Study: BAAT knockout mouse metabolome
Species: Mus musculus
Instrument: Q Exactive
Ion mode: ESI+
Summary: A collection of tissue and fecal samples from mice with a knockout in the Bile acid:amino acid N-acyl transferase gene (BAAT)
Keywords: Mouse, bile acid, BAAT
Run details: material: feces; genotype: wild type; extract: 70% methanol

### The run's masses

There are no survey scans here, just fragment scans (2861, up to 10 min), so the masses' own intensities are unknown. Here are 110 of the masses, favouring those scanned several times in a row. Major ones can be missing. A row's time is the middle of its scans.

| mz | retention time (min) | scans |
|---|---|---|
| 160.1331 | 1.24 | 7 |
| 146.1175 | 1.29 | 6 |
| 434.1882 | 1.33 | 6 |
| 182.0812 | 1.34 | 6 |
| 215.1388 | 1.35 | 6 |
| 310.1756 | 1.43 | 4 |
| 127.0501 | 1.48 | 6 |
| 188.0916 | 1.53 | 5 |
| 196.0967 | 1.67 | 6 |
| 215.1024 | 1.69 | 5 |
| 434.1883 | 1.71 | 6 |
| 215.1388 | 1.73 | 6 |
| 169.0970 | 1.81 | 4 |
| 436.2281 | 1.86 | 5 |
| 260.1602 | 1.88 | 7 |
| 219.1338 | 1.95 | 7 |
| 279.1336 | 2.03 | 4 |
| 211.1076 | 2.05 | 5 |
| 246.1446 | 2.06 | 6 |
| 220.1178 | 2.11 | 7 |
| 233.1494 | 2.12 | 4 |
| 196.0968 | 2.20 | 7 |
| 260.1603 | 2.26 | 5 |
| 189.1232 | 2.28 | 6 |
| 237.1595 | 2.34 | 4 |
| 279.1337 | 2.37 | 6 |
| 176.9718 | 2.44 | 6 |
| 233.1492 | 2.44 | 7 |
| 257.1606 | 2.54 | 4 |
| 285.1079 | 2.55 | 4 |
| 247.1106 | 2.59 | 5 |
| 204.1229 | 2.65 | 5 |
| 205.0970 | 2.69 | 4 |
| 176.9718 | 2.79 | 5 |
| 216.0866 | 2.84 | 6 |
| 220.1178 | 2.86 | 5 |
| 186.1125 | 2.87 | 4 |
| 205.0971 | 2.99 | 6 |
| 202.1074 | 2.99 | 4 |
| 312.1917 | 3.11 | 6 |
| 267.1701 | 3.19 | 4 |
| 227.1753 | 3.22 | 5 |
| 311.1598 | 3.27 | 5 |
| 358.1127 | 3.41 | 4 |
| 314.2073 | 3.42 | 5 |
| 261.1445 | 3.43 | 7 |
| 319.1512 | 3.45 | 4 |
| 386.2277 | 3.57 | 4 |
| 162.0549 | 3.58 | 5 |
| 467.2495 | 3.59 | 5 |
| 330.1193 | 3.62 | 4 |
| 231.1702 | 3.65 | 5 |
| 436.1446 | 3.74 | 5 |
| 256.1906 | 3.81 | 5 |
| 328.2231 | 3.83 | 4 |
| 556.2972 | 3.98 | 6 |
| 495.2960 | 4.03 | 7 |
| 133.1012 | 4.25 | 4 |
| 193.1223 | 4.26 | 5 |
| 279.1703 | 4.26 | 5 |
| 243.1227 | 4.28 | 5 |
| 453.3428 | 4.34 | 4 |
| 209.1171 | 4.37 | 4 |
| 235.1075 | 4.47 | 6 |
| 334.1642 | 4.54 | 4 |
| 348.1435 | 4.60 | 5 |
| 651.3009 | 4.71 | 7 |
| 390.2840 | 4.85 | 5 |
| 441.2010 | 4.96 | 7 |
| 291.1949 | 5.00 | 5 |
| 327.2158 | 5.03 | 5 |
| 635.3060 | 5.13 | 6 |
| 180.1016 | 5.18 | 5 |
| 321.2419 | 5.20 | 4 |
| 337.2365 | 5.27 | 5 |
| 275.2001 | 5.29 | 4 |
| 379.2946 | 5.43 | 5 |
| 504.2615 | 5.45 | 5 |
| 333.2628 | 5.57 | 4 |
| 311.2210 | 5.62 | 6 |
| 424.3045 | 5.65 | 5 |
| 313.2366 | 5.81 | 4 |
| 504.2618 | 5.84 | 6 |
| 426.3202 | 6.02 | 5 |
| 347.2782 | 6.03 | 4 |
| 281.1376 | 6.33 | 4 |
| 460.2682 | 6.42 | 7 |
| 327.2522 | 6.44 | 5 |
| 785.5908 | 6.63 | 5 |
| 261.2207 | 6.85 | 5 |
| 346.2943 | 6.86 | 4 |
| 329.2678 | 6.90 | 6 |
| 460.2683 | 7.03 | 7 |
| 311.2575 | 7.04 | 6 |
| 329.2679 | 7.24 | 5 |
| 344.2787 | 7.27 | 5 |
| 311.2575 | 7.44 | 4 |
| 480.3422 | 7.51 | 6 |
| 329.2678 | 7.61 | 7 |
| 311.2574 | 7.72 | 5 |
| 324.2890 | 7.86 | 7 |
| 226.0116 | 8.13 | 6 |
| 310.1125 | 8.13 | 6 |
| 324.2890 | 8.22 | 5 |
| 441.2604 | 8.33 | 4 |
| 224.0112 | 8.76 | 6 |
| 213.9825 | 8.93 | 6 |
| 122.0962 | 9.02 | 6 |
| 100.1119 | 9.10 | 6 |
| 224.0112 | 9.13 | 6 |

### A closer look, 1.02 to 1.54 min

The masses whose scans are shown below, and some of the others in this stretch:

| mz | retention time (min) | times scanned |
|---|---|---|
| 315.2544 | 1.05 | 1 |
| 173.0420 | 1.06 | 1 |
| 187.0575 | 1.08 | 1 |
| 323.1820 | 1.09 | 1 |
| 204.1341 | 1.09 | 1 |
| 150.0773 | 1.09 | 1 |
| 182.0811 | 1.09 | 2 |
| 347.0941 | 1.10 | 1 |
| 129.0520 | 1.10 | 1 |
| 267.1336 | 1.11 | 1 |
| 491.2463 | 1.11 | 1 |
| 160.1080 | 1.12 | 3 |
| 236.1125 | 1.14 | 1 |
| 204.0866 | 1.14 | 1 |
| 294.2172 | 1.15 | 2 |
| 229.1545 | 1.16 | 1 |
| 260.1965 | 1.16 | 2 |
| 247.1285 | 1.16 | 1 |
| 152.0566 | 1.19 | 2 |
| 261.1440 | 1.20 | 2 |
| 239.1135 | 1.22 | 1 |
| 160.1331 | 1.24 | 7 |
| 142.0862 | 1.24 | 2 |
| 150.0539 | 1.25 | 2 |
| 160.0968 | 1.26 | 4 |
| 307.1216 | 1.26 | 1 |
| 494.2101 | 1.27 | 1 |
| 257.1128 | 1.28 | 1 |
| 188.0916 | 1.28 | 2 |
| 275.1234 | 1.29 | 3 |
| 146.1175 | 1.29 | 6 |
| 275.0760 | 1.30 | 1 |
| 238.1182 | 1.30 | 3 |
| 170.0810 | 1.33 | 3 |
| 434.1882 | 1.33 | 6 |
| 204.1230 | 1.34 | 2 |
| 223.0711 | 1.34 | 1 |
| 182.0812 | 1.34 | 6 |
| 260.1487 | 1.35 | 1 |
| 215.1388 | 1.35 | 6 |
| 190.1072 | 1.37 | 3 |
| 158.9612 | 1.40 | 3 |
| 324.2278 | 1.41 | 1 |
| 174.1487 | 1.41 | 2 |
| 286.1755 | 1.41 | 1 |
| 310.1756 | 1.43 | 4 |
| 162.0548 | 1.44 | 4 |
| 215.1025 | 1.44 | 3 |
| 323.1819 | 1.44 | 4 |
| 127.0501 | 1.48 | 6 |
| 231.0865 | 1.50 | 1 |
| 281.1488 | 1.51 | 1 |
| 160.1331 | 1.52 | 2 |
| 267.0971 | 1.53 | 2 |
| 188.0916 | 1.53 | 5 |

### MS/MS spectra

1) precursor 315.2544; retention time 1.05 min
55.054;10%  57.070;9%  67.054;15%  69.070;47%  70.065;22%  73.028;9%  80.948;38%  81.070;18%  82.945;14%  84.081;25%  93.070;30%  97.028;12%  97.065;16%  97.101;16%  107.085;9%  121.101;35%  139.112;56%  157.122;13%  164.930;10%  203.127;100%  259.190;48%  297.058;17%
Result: Low-mass fragments fit 157.122 C9H17O2+, 139.112 C9H15O+, 107.085 C8H11+, 97.101 C7H13+, 97.065 C6H9O+, 97.028 C5H5O2+, 93.070 C7H9+, 84.081 C5H10N+, 81.070 C6H9+, 73.028 C3H5O2+, 70.065 C4H8N+, 69.070 C5H9+, 67.054 C5H7+, 57.070 C4H9+, 55.054 C4H7+. Possible markers: 84.081 (lysine or pipecolate immonium), 70.065 (proline immonium).

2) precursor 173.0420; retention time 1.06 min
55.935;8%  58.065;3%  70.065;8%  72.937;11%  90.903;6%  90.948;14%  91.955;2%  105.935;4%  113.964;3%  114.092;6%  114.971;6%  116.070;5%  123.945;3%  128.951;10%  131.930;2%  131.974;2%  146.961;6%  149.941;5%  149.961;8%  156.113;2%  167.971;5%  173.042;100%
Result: No confident match or formula.

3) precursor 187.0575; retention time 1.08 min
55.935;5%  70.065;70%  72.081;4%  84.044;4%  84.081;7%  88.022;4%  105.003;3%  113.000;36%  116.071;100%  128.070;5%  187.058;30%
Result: Unknown.

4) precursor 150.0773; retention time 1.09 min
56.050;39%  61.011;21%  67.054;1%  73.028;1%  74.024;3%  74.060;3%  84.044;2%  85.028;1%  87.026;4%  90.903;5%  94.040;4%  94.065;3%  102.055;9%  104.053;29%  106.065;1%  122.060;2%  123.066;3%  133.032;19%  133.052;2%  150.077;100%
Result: Likely CNc1ncnc2nc[nH]c12 (C6H7N5, [M+H]+).

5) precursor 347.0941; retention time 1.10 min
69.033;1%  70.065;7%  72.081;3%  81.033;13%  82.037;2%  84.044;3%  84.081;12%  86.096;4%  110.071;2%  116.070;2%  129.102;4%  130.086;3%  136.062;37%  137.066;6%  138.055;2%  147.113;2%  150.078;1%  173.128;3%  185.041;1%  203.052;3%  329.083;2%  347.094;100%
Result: Low-mass fragments fit 136.062 C5H6N5+, 130.086 C6H12NO2+, 129.102 C6H13N2O+, 110.071 C5H8N3+, 86.096 C5H12N+, 84.081 C5H10N+, 84.044 C4H6NO+, 81.033 C5H5O+, 72.081 C4H10N+, 70.065 C4H8N+. Possible markers: 136.062 (protonated adenine), 84.081 (lysine or pipecolate immonium), 70.065 (proline immonium). Tentative formulas, best first: C10H15N6O8+ 0.26.

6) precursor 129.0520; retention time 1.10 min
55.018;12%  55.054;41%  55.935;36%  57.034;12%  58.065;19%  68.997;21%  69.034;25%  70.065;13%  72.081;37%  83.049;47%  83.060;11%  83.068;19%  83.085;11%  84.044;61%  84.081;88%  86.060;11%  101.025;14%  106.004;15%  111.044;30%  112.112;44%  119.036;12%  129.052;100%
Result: Low-mass fragments fit 84.044 C4H6NO+, 83.060 C4H7N2+, 57.034 C3H5O+, 55.018 C3H3O+. Possible markers: 84.044 (glutamate or glutamine fragment).

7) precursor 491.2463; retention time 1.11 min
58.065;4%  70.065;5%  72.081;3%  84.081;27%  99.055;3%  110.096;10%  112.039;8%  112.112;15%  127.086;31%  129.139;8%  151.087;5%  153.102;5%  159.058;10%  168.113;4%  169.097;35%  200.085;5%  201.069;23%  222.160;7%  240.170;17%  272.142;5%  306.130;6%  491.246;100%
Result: Low-mass fragments fit 169.097 C8H13N2O2+, 168.113 C8H14N3O+, 153.102 C8H13N2O+, 151.087 C8H11N2O+, 129.139 C7H17N2+, 127.086 C6H11N2O+, 112.112 C7H14N+, 112.039 C5H6NO2+, 110.096 C7H12N+, 99.055 C4H7N2O+, 84.081 C5H10N+, 72.081 C4H10N+, 70.065 C4H8N+, 58.065 C3H8N+. Possible markers: 84.081 (lysine or pipecolate immonium). Tentative formulas, best first: C28H35N4O2S+ 0.10.

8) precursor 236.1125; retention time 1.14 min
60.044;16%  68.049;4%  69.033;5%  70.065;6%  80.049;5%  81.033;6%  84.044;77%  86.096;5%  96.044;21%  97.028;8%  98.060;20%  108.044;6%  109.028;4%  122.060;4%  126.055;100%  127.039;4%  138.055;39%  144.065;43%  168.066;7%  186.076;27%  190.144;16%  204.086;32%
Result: Likely Methyl 2-acetamido-2-deoxy-glucopyranoside, COC1OC(CO)C(O)C(O)C1NC(C)=O or a close isomer (C9H17NO6, [M+H]+). Confidence 0.83.
Possible structures for C9H17NO6 [M+H]+ (probability):
- 29% Methyl 2-acetamido-2-deoxy-glucopyranoside, COC1OC(CO)C(O)C(O)C1NC(C)=O
- 4% COC1OC(CO)C(O)C(NC(C)=O)C1O
- 3% COC1OC(C(O)CO)C(O)C1NC(C)=O
- 64% other
Assigned peaks:
- 60.044 C2H6NO+
- 69.033 C4H5O+
- 70.065 C4H8N+
- 80.049 C5H6N+
- 81.033 C5H5O+
- 84.044 C4H6NO+
- 86.096 C5H12N+
- 96.044 C5H6NO+
- 97.028 C5H5O2+
- 98.060 C5H8NO+
- 108.044 C6H6NO+
- 109.028 C6H5O2+
- 122.060 C7H8NO+
- 126.055 C6H8NO2+
- 127.039 C6H7O3+
- 138.055 C7H8NO2+
- 144.065 C6H10NO3+
- 168.066 C8H10NO3+
- 186.076 C8H12NO4+
- 204.086 C8H14NO5+

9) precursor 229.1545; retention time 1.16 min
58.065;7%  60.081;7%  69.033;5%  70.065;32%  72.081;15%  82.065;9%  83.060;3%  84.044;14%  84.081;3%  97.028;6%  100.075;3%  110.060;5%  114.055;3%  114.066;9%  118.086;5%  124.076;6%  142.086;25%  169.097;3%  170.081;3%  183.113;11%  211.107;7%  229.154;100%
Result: The ion is C11H21N2O3+. A better scan would help confirm this. Confidence 0.95.
Assigned peaks:
- 58.065 C3H8N+
- 60.081 C3H10N+
- 69.033 C4H5O+
- 70.065 C4H8N+
- 72.081 C4H10N+
- 82.065 C5H8N+
- 83.060 C4H7N2+
- 84.044 C4H6NO+
- 84.081 C5H10N+
- 97.028 C5H5O2+
- 100.075 C5H10NO+
- 110.060 C6H8NO+
- 114.055 C5H8NO2+
- 118.086 C5H12NO2+
- 124.076 C7H10NO+
- 142.086 C7H12NO2+
- 169.097 C8H13N2O2+
- 170.081 C8H12NO3+
- 183.113 C9H15N2O2+
- 229.154 precursor

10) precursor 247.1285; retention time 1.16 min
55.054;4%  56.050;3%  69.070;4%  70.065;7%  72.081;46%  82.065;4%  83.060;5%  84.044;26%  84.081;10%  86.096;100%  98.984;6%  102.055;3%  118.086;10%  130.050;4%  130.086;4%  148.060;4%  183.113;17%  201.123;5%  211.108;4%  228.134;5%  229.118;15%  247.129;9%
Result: Likely formula C10H18N2O5 ([M+H]+, ion C10H19N2O5+). Confidence 0.97.
Possible structures for C10H18N2O5 [M+H]+ (probability):
- 13% Ile-Asp, CCC(C)C(N)C(=O)NC(CC(=O)O)C(=O)O
- 11% Leu-Asp, CC(C)CC(N)C(=O)NC(CC(=O)O)C(=O)O
- 7% Asp-Ile, CCC(C)C(NC(=O)C(N)CC(=O)O)C(=O)O
- 69% other
Assigned peaks:
- 55.054 C4H7+
- 69.070 C5H9+
- 70.065 C4H8N+
- 72.081 C4H10N+
- 82.065 C5H8N+
- 83.060 C4H7N2+
- 84.044 C4H6NO+
- 84.081 C5H10N+
- 86.096 C5H12N+
- 118.086 C5H12NO2+
- 130.086 C6H12NO2+
- 148.060 C5H10NO4+
- 183.113 C9H15N2O2+
- 201.123 C9H17N2O3+
- 211.108 C10H15N2O3+
- 229.118 C10H17N2O4+
- 247.129 precursor

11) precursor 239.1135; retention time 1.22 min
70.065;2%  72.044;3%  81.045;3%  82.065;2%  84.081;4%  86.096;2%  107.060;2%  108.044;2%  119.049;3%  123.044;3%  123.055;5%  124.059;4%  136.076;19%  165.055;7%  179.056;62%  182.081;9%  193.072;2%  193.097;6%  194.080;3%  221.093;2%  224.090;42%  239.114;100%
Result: Likely formula C10H14N4O3 ([M+H]+, ion C10H15N4O3+). Confidence 0.78.
Possible structures for C10H14N4O3 [M+H]+ (probability):
- 10% CC1=Nc2c([nH]c(=O)[nH]c2=O)N(CCO)C1C
- 90% other
Assigned peaks:
- 72.044 C3H6NO+
- 81.045 C4H5N2+
- 84.081 C5H10N+
- 119.049 C8H7O+
- 123.044 C7H7O2+
- 123.055 C6H7N2O+
- 136.076 C8H10NO+
- 179.056 C7H7N4O2+
- 182.081 C9H12NO3+
- 224.090 C9H12N4O3+•
- 239.114 precursor

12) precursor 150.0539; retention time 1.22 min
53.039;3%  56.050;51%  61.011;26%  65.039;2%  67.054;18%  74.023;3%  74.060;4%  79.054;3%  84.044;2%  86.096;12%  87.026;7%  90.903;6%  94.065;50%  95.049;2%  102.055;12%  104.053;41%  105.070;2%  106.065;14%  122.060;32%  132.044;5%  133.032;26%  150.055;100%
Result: The ion is C8H8NO2+.

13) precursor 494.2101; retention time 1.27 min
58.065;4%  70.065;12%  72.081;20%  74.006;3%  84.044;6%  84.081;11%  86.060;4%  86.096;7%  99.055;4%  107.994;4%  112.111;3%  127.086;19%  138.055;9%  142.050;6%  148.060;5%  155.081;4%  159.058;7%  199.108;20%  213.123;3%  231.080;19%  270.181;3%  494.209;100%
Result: Low-mass fragments fit 155.081 C7H11N2O2+, 142.050 C6H8NO3+, 138.055 C7H8NO2+, 127.086 C6H11N2O+, 112.111 C7H14N+, 99.055 C4H7N2O+, 86.096 C5H12N+, 86.060 C4H8NO+, 84.081 C5H10N+, 84.044 C4H6NO+, 72.081 C4H10N+, 70.065 C4H8N+, 58.065 C3H8N+. Possible markers: 86.096 (leucine or isoleucine immonium), 84.081 (lysine or pipecolate immonium), 84.044 (glutamate or glutamine fragment). Tentative formulas, best first: C27H32N3O4S+ 0.50.

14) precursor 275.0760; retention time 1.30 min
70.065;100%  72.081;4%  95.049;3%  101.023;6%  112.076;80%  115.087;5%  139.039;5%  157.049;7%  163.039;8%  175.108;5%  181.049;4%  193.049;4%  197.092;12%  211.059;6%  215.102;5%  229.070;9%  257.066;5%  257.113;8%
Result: Low-mass fragments fit 139.039 C7H7O3+, 112.076 C6H10NO+, 101.023 C4H5O3+, 70.065 C4H8N+. Possible markers: 70.065 (proline immonium). Tentative formulas, best first: C12H11N4O4+ 0.08.

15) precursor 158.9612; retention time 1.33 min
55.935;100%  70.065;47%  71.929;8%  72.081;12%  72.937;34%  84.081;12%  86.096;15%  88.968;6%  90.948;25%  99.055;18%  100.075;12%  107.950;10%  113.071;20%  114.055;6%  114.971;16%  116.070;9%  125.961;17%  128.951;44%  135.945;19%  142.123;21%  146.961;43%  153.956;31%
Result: Likely inorganic or metal-containing ion. Confidence 0.80.

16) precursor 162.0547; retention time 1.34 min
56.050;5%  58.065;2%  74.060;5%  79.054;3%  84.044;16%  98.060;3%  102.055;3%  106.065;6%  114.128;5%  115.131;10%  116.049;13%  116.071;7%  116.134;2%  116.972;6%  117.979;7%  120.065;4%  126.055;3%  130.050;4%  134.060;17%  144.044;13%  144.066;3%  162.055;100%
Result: Likely formula C9H7NO2 ([M+H]+, ion C9H8NO2+).

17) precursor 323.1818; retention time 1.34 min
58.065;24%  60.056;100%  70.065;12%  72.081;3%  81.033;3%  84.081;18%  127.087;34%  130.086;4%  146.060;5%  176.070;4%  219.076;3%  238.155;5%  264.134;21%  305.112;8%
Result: Best ion formula, uncertain: C14H23N6O3+. Confidence 0.58.
Assigned peaks:
- 58.065 C3H8N+
- 70.065 C4H8N+
- 84.081 C5H10N+
- 127.087 C6H11N2O+
- 146.060 C9H8NO+
- 238.155 C12H20N3O2+
- 264.134 C13H18N3O3+

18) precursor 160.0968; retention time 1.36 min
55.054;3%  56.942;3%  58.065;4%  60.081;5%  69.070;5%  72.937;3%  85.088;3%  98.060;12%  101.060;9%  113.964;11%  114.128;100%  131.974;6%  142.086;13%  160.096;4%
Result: Likely formula C7H13NO3 ([M+H]+, ion C7H14NO3+). Much of the strong signal is not assigned to this ion.

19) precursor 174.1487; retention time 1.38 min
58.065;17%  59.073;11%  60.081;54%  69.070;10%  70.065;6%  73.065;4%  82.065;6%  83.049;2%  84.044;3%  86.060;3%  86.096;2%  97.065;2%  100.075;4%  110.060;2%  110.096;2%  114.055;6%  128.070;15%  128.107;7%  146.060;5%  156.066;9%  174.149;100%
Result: Likely formula C9H19NO2 ([M+H]+, ion C9H20NO2+). Confidence 0.71. Likely class: Carboxylic acids and derivatives.
Possible structures for C9H19NO2 [M+H]+ (probability):
- 17% 3-methyl-2-(trimethylammonio)pentanoate, CCC(C)C(C(=O)[O-])[N+](C)(C)C
- 11% [(1S)-1-carboxy-3-methylbutyl]-trimethylazanium, CC(C)CC(C(=O)[O-])[N+](C)(C)C
- 72% other
Assigned peaks:
- 58.065 C3H8N+
- 60.081 C3H10N+
- 69.070 C5H9+
- 70.065 C4H8N+
- 73.065 C4H9O+
- 82.065 C5H8N+
- 84.044 C4H6NO+
- 86.060 C4H8NO+
- 97.065 C6H9O+
- 100.075 C5H10NO+
- 110.096 C7H12N+
- 128.107 C7H14NO+
- 174.149 precursor

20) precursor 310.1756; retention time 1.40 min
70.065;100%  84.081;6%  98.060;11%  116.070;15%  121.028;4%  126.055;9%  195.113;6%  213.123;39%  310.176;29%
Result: Likely Pro-Pro-Pro, O=C(O)C1CCCN1C(=O)C1CCCN1C(=O)C1CCCN1 or a close isomer (C15H23N3O4, [M+H]+). Confidence 0.78. Likely class: Polypeptides.
Assigned peaks:
- 70.065 C4H8N+
- 84.081 C5H10N+
- 98.060 C5H8NO+
- 116.070 C5H10NO2+
- 121.028 C7H5O2+
- 126.055 C6H8NO2+
- 195.113 C10H15N2O2+
- 213.123 C10H17N2O3+
- 310.176 precursor

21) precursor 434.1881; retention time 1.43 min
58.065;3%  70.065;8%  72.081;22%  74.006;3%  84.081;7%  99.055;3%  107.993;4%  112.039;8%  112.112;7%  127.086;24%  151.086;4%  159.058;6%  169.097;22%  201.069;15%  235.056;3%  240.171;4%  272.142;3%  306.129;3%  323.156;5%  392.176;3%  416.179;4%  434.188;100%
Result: Likely formula C17H31N5O4S2 ([M+H]+, ion C17H32N5O4S2+). Confidence 0.85. Likely class: Carboxylic acids and derivatives.
Assigned peaks:
- 58.065 C3H8N+
- 70.065 C4H8N+
- 72.081 C4H10N+
- 74.006 C2H4NS+
- 84.081 C5H10N+
- 99.055 C4H7N2O+
- 107.993 C2H6NS2+
- 112.039 C5H6NO2+
- 112.112 C7H14N+
- 127.086 C6H11N2O+
- 151.086 C8H11N2O+
- 159.058 C6H11N2OS+
- 169.097 C8H13N2O2+
- 235.056 C8H15N2O2S2+
- 240.171 C12H22N3O2+
- 272.142 C12H22N3O2S+
- 306.129 C12H24N3O2S2+
- 323.156 C12H27N4O2S2+
- 392.176 C15H30N5O3S2+
- 416.179 C17H30N5O3S2+
- 434.188 precursor

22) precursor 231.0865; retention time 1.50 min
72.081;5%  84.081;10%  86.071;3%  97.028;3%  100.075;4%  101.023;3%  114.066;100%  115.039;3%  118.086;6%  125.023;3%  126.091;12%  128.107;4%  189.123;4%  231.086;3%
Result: Low-mass fragments fit 126.091 C7H12NO+, 114.066 C4H8N3O+, 84.081 C5H10N+, 72.081 C4H10N+.

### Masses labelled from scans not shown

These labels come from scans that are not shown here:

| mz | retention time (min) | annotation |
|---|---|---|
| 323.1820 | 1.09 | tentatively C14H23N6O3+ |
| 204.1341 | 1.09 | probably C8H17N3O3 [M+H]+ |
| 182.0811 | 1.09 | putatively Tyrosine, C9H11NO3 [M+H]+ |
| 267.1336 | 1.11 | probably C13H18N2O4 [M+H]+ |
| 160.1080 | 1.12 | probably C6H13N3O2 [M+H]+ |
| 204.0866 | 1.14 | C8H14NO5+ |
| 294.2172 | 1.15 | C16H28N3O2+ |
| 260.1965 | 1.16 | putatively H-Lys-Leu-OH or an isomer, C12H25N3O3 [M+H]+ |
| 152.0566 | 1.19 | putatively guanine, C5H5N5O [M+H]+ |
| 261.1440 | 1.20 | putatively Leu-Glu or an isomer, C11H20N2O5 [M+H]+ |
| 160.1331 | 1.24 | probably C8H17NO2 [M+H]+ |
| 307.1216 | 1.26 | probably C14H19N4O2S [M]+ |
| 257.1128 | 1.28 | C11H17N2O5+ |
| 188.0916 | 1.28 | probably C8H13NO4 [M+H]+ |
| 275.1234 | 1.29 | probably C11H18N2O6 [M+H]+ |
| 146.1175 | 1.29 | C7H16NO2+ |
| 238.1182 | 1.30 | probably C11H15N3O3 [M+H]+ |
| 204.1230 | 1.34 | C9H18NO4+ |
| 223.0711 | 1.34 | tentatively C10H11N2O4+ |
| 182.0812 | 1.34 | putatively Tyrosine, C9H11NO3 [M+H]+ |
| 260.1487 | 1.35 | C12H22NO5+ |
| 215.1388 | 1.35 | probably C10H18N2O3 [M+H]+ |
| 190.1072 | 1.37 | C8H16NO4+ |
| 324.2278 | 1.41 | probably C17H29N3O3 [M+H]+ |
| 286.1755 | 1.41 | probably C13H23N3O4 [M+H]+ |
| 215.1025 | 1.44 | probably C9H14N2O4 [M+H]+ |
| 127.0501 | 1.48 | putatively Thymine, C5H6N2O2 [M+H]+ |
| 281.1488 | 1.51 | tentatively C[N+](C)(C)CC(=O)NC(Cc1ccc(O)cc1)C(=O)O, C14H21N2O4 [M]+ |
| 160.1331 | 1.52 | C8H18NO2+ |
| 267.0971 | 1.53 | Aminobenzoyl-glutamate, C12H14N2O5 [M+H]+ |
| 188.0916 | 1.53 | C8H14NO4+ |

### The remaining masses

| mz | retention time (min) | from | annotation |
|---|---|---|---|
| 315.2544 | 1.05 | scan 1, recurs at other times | no label (perhaps background, or a peak's tail) |
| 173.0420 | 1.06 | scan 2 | no label |
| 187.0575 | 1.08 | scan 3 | no label |
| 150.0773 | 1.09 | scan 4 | likely CNc1ncnc2nc[nH]c12, C6H7N5 [M+H]+ |
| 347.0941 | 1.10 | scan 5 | no label |
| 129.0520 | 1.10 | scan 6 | no label |
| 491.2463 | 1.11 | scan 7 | no label |
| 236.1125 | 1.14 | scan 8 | likely Methyl 2-acetamido-2-deoxy-glucopyranoside or an isomer, C9H17NO6 [M+H]+ |
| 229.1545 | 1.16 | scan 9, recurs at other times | probably C11H21N2O3+ (perhaps background, or a peak's tail) |
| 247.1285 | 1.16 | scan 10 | probably C10H18N2O5 [M+H]+ |
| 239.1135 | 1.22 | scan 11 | probably C10H14N4O3 [M+H]+ |
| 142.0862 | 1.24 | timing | probably [M+H-H2O]+ of the molecule that gives 160.0968 (C7H13NO3) |
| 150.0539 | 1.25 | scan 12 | probably C8H8NO2+ |
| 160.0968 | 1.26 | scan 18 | probably C7H13NO3 [M+H]+ (the spectrum may be mixed) |
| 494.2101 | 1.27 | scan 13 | no label |
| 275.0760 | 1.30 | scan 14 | no label |
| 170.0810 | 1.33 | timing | probably [M+H-H2O]+ of the molecule that gives 188.0916 (C8H13NO4) |
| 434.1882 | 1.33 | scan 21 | probably C17H31N5O4S2 [M+H]+ |
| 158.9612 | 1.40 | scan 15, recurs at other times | probably an inorganic or metal-containing ion (perhaps background, or a peak's tail) |
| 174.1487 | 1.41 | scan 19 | probably C9H19NO2 [M+H]+ |
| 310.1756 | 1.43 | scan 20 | likely Pro-Pro-Pro or an isomer, C15H23N3O4 [M+H]+ |
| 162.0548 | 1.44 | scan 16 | probably C9H7NO2 [M+H]+ |
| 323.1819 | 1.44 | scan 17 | tentatively C14H23N6O3+ |
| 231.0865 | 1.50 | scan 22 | no label |

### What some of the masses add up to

- At 1.26 min, 2 masses probably come from one molecule, C7H13NO3: 160.0968 [M+H]+ and 142.0862 [M+H-H2O]+.
- At 1.28 min, 2 masses probably come from one molecule, C8H13NO4: 188.0916 [M+H]+ and 170.0810 [M+H-H2O]+.